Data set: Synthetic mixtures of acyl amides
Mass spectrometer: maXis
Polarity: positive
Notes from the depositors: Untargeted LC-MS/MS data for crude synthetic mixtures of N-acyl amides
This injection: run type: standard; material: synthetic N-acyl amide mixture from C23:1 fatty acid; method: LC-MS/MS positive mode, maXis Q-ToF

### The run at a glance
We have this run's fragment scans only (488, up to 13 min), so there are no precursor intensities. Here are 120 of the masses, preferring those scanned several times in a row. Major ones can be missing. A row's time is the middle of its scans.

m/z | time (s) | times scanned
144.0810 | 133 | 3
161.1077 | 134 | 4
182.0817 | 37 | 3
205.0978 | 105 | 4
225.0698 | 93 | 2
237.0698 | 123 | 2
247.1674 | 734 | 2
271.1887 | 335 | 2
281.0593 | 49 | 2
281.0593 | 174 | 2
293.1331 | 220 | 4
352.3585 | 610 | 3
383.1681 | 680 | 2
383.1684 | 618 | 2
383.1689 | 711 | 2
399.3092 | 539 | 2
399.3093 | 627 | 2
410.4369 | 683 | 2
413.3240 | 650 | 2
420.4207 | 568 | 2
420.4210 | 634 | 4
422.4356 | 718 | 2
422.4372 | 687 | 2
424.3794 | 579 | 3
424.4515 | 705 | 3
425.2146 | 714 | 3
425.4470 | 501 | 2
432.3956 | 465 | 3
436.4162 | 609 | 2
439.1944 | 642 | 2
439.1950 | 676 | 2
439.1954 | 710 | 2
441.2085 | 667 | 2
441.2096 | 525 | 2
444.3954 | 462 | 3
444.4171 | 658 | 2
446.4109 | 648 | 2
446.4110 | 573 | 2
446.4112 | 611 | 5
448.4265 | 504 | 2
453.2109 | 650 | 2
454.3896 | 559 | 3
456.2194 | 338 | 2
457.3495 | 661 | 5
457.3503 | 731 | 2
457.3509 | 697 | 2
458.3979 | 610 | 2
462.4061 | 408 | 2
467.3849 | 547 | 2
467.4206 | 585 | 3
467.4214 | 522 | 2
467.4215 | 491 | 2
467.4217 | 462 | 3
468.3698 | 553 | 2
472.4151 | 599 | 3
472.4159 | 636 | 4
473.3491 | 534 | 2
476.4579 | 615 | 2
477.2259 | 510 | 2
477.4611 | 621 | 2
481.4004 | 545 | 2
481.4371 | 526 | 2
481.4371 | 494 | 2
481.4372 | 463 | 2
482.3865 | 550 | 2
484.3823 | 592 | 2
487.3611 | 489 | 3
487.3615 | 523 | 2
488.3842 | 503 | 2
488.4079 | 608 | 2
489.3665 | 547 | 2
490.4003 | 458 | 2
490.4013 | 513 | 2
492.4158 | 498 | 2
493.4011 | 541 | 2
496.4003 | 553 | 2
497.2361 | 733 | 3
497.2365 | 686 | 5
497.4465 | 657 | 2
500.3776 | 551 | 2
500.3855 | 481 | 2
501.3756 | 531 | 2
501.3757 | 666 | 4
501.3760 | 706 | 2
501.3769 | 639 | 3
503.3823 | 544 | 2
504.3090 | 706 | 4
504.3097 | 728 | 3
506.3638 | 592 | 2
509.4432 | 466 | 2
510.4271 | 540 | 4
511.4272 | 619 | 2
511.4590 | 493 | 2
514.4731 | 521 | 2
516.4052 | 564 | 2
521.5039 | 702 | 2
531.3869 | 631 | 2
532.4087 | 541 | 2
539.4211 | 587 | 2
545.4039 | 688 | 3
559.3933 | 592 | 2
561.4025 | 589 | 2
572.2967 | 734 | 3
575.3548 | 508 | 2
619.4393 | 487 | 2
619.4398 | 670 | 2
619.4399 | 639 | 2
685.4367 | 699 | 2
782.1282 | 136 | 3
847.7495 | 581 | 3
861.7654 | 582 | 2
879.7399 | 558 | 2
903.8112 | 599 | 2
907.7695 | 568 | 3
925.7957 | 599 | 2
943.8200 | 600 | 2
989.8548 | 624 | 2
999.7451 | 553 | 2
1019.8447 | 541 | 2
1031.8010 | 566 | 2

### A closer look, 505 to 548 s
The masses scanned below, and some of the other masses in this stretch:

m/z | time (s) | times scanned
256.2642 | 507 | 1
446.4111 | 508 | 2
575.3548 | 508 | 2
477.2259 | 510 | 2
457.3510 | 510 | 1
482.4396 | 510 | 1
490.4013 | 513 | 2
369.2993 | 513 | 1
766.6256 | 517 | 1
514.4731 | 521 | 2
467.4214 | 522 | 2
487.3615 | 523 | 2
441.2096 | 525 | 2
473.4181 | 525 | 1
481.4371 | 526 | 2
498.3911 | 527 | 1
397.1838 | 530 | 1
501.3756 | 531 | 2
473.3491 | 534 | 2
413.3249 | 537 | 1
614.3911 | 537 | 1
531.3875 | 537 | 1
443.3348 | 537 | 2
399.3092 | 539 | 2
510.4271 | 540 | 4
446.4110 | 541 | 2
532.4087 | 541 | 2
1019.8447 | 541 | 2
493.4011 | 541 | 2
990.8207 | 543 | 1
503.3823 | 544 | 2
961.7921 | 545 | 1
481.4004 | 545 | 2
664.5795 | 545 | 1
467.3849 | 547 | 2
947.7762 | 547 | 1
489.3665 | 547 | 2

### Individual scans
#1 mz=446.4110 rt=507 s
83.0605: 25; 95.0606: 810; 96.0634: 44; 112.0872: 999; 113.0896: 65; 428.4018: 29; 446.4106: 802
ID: C28H52N3O+; most likely C28H51N3O as [M+H]+. No structure assigned. Class: Fatty Acyls.
Fragment ions:
  m/z 95.0606 C5H7N2+
  m/z 112.0872 C5H10N3+
  m/z 446.4106 precursor
Chance of each structure for C28H51N3O [M+H]+:
  C=CCCCCCCCCCCCCCCCCCCCCC(=O)NCCc1ncc[nH]1 (in silico), p=19%
  something else, p=81%

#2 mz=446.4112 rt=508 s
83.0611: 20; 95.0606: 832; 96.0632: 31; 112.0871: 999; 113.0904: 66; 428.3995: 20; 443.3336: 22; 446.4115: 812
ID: C28H52N3O+; most likely C28H51N3O as [M+H]+. No structure assigned.
Fragment ions:
  m/z 95.0606 C5H7N2+
  m/z 112.0871 C5H10N3+
  m/z 446.4115 precursor
Chance of each structure for C28H51N3O [M+H]+:
  C=CCCCCCCCCCCCCCCCCCCCCC(=O)NCCc1ncc[nH]1 (in silico), p=19%
  something else, p=81%

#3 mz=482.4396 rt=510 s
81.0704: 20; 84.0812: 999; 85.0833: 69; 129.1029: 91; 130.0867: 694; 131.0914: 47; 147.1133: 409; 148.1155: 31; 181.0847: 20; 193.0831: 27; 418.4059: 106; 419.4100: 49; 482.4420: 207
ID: By mass alone: 147.1133 C6H15N2O2+, 130.0867 C6H12NO2+, 129.1029 C6H13N2O+, 84.0812 C5H10N+. Often a marker: 84.0812 (lysine or pipecolate immonium); isomers are possible. No confident formula. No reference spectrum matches.

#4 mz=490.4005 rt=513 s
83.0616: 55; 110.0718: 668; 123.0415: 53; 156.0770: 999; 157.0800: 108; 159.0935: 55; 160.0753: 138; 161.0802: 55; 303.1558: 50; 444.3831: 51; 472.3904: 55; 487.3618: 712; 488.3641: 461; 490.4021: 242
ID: By mass alone: 156.0770 C6H10N3O2+, 110.0718 C5H8N3+. Often a marker: 110.0718 (histidine immonium); isomers are possible. No confident formula. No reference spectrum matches.

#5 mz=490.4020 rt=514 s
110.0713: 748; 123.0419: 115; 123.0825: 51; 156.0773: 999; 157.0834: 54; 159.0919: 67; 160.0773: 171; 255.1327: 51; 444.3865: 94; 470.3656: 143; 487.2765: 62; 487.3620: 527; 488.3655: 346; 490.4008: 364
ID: By mass alone: 159.0919 C10H11N2+, 156.0773 C6H10N3O2+, 110.0713 C5H8N3+. Often a marker: 110.0713 (histidine immonium); isomers are possible. No confident formula. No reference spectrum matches.

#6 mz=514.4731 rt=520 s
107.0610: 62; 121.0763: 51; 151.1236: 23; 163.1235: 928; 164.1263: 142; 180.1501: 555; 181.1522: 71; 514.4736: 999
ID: Best ion formula, uncertain: C33H60N3O+.
Fragment ions:
  m/z 107.0610 C6H7N2+
  m/z 121.0763 C7H9N2+
  m/z 163.1235 C10H15N2+
  m/z 180.1501 C10H18N3+
  m/z 514.4736 precursor

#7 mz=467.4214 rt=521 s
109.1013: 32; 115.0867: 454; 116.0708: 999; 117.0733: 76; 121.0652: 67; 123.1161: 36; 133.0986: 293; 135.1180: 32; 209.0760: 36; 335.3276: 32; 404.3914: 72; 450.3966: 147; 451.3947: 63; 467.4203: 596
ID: C28H55N2O3+; most likely C28H54N2O3 as [M+H]+. No structure assigned.
Fragment ions:
  m/z 115.0867 C5H11N2O+
  m/z 116.0708 C5H10NO2+
  m/z 121.0652 C8H9O+
  m/z 450.3966 C28H52NO3+ (NH3 lost)
  m/z 467.4203 precursor

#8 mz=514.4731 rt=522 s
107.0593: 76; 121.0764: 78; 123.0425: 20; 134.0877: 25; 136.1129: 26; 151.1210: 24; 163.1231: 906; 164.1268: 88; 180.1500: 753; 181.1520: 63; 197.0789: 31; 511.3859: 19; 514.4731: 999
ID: Best ion formula, uncertain: C33H60N3O+.
Fragment ions:
  m/z 121.0764 C7H9N2+
  m/z 163.1231 C10H15N2+
  m/z 180.1500 C10H18N3+
  m/z 514.4731 precursor

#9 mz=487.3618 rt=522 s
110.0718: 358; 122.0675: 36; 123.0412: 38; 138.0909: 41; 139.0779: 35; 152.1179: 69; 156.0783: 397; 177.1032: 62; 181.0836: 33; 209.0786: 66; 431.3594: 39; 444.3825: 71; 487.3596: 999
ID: By mass alone: 152.1179 C8H14N3+, 110.0718 C5H8N3+. Often a marker: 110.0718 (histidine immonium); isomers are possible. No confident formula. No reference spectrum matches.

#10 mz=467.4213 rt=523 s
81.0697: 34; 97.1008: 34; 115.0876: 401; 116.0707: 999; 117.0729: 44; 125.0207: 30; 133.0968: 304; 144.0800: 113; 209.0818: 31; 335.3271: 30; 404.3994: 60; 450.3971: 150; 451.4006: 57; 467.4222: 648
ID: C28H55N2O3+; most likely C28H54N2O3 as [M+H]+. No structure assigned.
Fragment ions:
  m/z 115.0876 C5H11N2O+
  m/z 116.0707 C5H10NO2+
  m/z 133.0968 C5H13N2O2+
  m/z 467.4222 precursor

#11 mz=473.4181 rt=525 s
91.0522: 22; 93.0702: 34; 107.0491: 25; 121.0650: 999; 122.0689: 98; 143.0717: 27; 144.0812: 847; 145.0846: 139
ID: By mass alone: 144.0812 C10H10N+, 121.0650 C8H9O+. No confident formula. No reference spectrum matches.

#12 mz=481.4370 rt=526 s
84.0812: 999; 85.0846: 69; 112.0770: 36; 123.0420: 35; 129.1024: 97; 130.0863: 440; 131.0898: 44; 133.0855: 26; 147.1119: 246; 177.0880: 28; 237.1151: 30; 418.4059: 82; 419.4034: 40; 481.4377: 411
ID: C29H57N2O3+; most likely C29H56N2O3 as [M+H]+. No structure assigned. Class: Carboxylic acids and derivatives.
Fragment ions:
  m/z 84.0812 C5H10N+
  m/z 129.1024 C6H13N2O+
  m/z 130.0863 C6H12NO2+
  m/z 418.4059 C28H52NO+ (CH5NO2 lost)
  m/z 481.4377 precursor

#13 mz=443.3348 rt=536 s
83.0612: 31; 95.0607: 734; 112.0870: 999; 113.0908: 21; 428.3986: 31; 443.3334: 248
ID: By mass alone: 112.0870 C5H10N3+, 95.0607 C5H7N2+. Candidate ion formulas, none certain: C21H43N6O4+ 0.22. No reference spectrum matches.

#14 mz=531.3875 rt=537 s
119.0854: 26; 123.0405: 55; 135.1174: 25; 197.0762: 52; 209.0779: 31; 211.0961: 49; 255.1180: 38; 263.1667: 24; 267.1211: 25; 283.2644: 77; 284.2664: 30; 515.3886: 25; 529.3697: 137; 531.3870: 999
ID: By mass alone: 135.1174 C10H15+, 119.0854 C9H11+. No confident formula. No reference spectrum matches.

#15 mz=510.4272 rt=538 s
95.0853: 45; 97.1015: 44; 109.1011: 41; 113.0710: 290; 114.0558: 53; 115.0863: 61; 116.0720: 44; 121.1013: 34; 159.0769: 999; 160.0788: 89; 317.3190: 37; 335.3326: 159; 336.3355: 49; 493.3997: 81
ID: Composition C29H56N3O4+; not identified further.
Fragment ions:
  m/z 95.0853 C7H11+
  m/z 97.1015 C7H13+
  m/z 109.1011 C8H13+
  m/z 113.0710 C5H9N2O+
  m/z 114.0558 C5H8NO2+
  m/z 115.0863 C5H11N2O+
  m/z 159.0769 C6H11N2O3+
  m/z 335.3326 C23H43O+ (C6H13N3O3 lost)
  m/z 493.3997 C29H53N2O4+ (NH3 lost)

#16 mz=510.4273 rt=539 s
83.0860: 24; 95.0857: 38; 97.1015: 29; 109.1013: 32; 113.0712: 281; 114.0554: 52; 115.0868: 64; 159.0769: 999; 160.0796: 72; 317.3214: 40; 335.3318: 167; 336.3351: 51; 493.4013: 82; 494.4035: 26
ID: Composition C29H56N3O4+; not identified further. Class: Carboxylic acids and derivatives.
Fragment ions:
  m/z 113.0712 C5H9N2O+
  m/z 114.0554 C5H8NO2+
  m/z 115.0868 C5H11N2O+
  m/z 159.0769 C6H11N2O3+
  m/z 335.3318 C23H43O+ (C6H13N3O3 lost)
  m/z 493.4013 C29H53N2O4+ (NH3 lost)

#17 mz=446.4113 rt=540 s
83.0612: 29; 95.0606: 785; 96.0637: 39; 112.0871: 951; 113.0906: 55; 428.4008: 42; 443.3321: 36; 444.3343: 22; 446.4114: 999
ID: C28H52N3O+; most likely C28H51N3O as [M+H]+. No structure assigned.
Fragment ions:
  m/z 95.0606 C5H7N2+
  m/z 112.0871 C5H10N3+
  m/z 428.4008 C28H50N3+ (H2O lost)
  m/z 446.4114 precursor
Chance of each structure for C28H51N3O [M+H]+:
  C=CCCCCCCCCCCCCCCCCCCCCC(=O)NCCc1ncc[nH]1 (in silico), p=19%
  something else, p=81%

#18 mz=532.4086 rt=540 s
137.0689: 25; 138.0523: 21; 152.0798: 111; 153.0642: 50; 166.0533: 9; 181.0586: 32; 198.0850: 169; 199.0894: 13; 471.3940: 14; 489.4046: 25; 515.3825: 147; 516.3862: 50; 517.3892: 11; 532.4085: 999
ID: A weak lead: FA 23:1 amide of citrulline, C29H55N3O4, [M+Na]+.
Fragment ions:
  m/z 137.0689 C5H10N2NaO+
  m/z 138.0523 C5H9NNaO2+
  m/z 152.0798 C5H11N3NaO+
  m/z 153.0642 C5H10N2NaO2+
  m/z 181.0586 C6H10N2NaO3+
  m/z 198.0850 C6H13N3NaO3+
  m/z 471.3940 C28H52N2NaO2+ (CH3NO2 lost)
  m/z 489.4046 C28H54N2NaO3+ (HNCO lost)
  m/z 515.3825 C29H52N2NaO4+ (NH3 lost)
  m/z 532.4085 precursor

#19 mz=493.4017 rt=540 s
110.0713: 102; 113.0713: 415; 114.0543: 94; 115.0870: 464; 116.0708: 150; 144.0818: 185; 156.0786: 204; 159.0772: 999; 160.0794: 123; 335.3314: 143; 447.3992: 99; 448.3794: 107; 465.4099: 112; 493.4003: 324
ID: Best ion formula, uncertain: C29H53N2O4+. Another ion of the same compound would help confirm this.
Fragment ions:
  m/z 113.0713 C5H9N2O+
  m/z 114.0543 C5H8NO2+
  m/z 115.0870 C5H11N2O+
  m/z 116.0708 C5H10NO2+
  m/z 144.0818 C10H10N+
  m/z 159.0772 C6H11N2O3+
  m/z 335.3314 C23H43O+ (C6H10N2O3 lost)
  m/z 448.3794 C28H50NO3+ (CH3NO lost)
  m/z 493.4003 precursor

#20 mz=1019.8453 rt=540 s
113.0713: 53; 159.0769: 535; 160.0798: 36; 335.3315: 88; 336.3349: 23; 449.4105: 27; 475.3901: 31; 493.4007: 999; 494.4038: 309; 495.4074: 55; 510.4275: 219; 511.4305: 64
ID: Appears at about the same time as scan 18, and together they fit one molecule, C29H55N3O4, as [M+Na]+ there and [2M+H]+ here. That would make the ion C58H111N6O8+.
Fragment ions:
  m/z 113.0713 C5H9N2O+
  m/z 159.0769 C6H11N2O3+
  m/z 335.3315 C23H43O+
  m/z 510.4275 C29H56N3O4+

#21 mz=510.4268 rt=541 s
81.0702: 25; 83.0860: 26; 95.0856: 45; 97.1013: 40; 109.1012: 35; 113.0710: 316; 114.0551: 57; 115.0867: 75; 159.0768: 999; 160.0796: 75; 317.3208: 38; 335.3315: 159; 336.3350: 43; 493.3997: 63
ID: Elutes with scan 18, and the two masses fit one molecule, C29H55N3O4, as [M+Na]+ there and [M+H]+ here. So this ion is probably C29H56N3O4+.
Fragment ions:
  m/z 95.0856 C7H11+
  m/z 113.0710 C5H9N2O+
  m/z 114.0551 C5H8NO2+
  m/z 115.0867 C5H11N2O+
  m/z 159.0768 C6H11N2O3+
  m/z 335.3315 C23H43O+ (C6H13N3O3 lost)
  m/z 493.3997 C29H53N2O4+ (NH3 lost)

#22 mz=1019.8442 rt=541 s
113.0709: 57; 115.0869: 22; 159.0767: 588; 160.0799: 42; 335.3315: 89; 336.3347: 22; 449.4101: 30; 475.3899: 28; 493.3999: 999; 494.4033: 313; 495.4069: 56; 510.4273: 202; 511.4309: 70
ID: Elutes with scan 18, and the two masses fit one molecule, C29H55N3O4, as [M+Na]+ there and [2M+H]+ here. Without that clue: By mass alone: 159.0767 C6H11N2O3+, 113.0709 C5H9N2O+. No confident formula. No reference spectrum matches.

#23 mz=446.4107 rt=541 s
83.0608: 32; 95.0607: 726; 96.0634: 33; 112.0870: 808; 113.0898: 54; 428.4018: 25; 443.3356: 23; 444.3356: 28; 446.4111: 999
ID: Composition C28H52N3O+; not identified further. Class: Fatty Acyls.
Fragment ions:
  m/z 83.0608 C4H7N2+
  m/z 95.0607 C5H7N2+
  m/z 112.0870 C5H10N3+
  m/z 446.4111 precursor

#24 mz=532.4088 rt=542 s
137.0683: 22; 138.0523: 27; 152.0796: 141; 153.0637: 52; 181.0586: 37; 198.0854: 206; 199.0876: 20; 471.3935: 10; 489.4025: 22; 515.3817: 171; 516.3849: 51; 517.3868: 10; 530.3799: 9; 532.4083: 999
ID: A weak lead: FA 23:1 amide of citrulline, C29H55N3O4, [M+Na]+.
Fragment ions:
  m/z 137.0683 C5H10N2NaO+
  m/z 138.0523 C5H9NNaO2+
  m/z 152.0796 C5H11N3NaO+
  m/z 153.0637 C5H10N2NaO2+
  m/z 181.0586 C6H10N2NaO3+
  m/z 198.0854 C6H13N3NaO3+
  m/z 471.3935 C28H52N2NaO2+ (CH3NO2 lost)
  m/z 489.4025 C28H54N2NaO3+ (HNCO lost)
  m/z 515.3817 C29H52N2NaO4+ (NH3 lost)
  m/z 532.4083 precursor

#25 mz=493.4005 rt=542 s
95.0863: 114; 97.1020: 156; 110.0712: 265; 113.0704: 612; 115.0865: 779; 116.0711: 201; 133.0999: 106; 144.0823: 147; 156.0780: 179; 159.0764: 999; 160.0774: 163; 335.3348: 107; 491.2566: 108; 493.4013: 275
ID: Composition C29H53N2O4+; not identified further. Another ion of the same compound would help confirm this.
Fragment ions:
  m/z 95.0863 C7H11+
  m/z 97.1020 C7H13+
  m/z 113.0704 C5H9N2O+
  m/z 115.0865 C5H11N2O+
  m/z 116.0711 C5H10NO2+
  m/z 159.0764 C6H11N2O3+
  m/z 493.4013 precursor

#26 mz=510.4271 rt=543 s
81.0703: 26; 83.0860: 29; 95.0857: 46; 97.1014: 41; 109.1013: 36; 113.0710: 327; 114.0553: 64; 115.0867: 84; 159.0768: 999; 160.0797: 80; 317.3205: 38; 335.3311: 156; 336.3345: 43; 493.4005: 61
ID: Elutes with scan 18, and the two masses fit one molecule, C29H55N3O4, as [M+Na]+ there and [M+H]+ here. That would make the ion C29H56N3O4+.
Fragment ions:
  m/z 95.0857 C7H11+
  m/z 97.1014 C7H13+
  m/z 113.0710 C5H9N2O+
  m/z 114.0553 C5H8NO2+
  m/z 115.0867 C5H11N2O+
  m/z 159.0768 C6H11N2O3+
  m/z 335.3311 C23H43O+ (C6H13N3O3 lost)
  m/z 493.4005 C29H53N2O4+ (NH3 lost)

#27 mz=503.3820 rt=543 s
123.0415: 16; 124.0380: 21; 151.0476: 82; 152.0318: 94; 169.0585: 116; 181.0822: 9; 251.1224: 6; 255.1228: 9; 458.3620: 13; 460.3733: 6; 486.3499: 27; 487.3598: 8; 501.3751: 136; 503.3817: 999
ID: Composition C28H52N2NaO4+; not identified further.
Fragment ions:
  m/z 123.0415 C5H8NaO2+
  m/z 124.0380 C4H7NNaO2+
  m/z 151.0476 C5H8N2NaO2+
  m/z 152.0318 C5H7NNaO3+
  m/z 169.0585 C5H10N2NaO3+
  m/z 458.3620 C27H49NNaO3+ (CH3NO lost)

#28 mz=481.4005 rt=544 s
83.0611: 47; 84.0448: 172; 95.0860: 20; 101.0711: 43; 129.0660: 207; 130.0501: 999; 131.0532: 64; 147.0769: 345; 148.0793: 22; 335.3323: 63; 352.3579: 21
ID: Composition C28H53N2O4+; not identified further.
Fragment ions:
  m/z 83.0611 C4H7N2+
  m/z 84.0448 C4H6NO+
  m/z 101.0711 C4H9N2O+
  m/z 129.0660 C5H9N2O2+
  m/z 130.0501 C5H8NO3+
  m/z 147.0769 C5H11N2O3+
  m/z 335.3323 C23H43O+ (C5H10N2O3 lost)

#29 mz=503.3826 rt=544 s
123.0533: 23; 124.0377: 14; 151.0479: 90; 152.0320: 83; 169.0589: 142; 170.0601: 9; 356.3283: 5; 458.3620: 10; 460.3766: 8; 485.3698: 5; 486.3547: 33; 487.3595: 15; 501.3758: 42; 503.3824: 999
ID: A weak lead: FA 23:1 amide of glutamine, C28H52N2O4, [M+Na]+.
Fragment ions:
  m/z 123.0533 C4H8N2NaO+
  m/z 124.0377 C4H7NNaO2+
  m/z 151.0479 C5H8N2NaO2+
  m/z 152.0320 C5H7NNaO3+
  m/z 169.0589 C5H10N2NaO3+
  m/z 458.3620 C27H49NNaO3+ (CH3NO lost)
  m/z 460.3766 C27H51NNaO3+ (HNCO lost)
  m/z 486.3547 C28H49NNaO4+ (NH3 lost)

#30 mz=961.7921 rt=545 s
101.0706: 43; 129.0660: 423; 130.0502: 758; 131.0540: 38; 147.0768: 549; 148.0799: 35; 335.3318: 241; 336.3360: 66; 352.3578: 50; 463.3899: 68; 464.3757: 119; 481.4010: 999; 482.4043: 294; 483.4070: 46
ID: Appears at about the same time as scan 29, and together they fit one molecule, C28H52N2O4, as [M+Na]+ there and [2M+H]+ here. A weak lead: FA 23:1 amide of glutamine, C28H52N2O4, [2M+H]+. Another ion of the same compound would help confirm this.
Fragment ions:
  m/z 101.0706 C4H9N2O+
  m/z 129.0660 C5H9N2O2+
  m/z 130.0502 C5H8NO3+
  m/z 147.0768 C5H11N2O3+
  m/z 335.3318 C23H43O+
  m/z 352.3578 C23H46NO+
  m/z 463.3899 C28H51N2O3+
  m/z 464.3757 C28H50NO4+
  m/z 481.4010 C28H53N2O4+

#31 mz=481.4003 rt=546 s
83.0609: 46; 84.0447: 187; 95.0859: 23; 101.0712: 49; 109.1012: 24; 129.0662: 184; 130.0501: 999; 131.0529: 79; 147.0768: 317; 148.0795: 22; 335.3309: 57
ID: Appears at about the same time as scan 29, and the two masses fit one molecule, C28H52N2O4, as [M+Na]+ there and [M+H]+ here. So this ion is probably C28H53N2O4+.
Fragment ions:
  m/z 83.0609 C4H7N2+
  m/z 84.0447 C4H6NO+
  m/z 101.0712 C4H9N2O+
  m/z 129.0662 C5H9N2O2+
  m/z 130.0501 C5H8NO3+
  m/z 147.0768 C5H11N2O3+
  m/z 335.3309 C23H43O+ (C5H10N2O3 lost)

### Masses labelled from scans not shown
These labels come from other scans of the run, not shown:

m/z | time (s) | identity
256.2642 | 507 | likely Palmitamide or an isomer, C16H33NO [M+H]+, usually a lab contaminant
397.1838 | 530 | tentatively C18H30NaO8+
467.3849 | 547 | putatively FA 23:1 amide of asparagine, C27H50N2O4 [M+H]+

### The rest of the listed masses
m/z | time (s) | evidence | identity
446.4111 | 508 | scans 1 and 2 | probably C28H51N3O [M+H]+
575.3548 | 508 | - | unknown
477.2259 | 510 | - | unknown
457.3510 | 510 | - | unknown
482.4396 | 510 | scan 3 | unknown
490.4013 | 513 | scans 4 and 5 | unknown
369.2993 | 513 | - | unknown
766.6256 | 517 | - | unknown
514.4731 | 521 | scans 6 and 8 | tentatively C33H60N3O+
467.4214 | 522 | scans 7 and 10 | probably C28H54N2O3 [M+H]+
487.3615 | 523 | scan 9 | unknown
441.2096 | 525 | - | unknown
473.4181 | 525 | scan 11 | unknown
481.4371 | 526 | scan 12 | probably C29H56N2O3 [M+H]+
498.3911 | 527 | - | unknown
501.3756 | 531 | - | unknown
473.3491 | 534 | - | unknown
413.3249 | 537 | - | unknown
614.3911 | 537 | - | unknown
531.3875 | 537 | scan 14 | unknown
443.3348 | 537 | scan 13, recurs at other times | unknown (perhaps background, or a peak's tail)
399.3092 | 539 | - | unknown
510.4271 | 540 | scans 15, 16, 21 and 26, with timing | probably [M+H]+ of the molecule that gives 532.4087 (tentatively FA 23:1 amide of citrulline)
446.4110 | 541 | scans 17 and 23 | probably C28H51N3O [M+H]+
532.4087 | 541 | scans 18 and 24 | tentatively FA 23:1 amide of citrulline, C29H55N3O4 [M+Na]+
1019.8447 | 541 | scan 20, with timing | probably [2M+H]+ of the molecule that gives 532.4087 (tentatively FA 23:1 amide of citrulline)
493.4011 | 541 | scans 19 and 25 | tentatively C29H53N2O4+
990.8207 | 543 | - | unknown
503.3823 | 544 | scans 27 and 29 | tentatively FA 23:1 amide of glutamine, C28H52N2O4 [M+Na]+
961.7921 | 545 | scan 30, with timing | probably [2M+H]+ of the molecule that gives 503.3823 (tentatively FA 23:1 amide of glutamine)
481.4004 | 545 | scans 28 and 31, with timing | probably [M+H]+ of the molecule that gives 503.3823 (tentatively FA 23:1 amide of glutamine)
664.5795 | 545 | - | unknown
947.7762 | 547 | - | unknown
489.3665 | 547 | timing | probably [M+Na]+ of the molecule that gives 467.3849 (putatively FA 23:1 amide of asparagine)

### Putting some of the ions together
- At 541 s, 3 masses probably come from one molecule, tentatively FA 23:1 amide of citrulline (C29H55N3O4): 532.4087 [M+Na]+, 510.4271 [M+H]+ and 1019.8447 [2M+H]+.
- At 544 s, 3 masses probably come from one molecule, tentatively FA 23:1 amide of glutamine (C28H52N2O4): 503.3823 [M+Na]+, 481.4004 [M+H]+ and 961.7921 [2M+H]+.
- At 547 s, 2 masses probably come from one molecule, putatively FA 23:1 amide of asparagine (C27H50N2O4): 467.3849 [M+H]+ and 489.3665 [M+Na]+.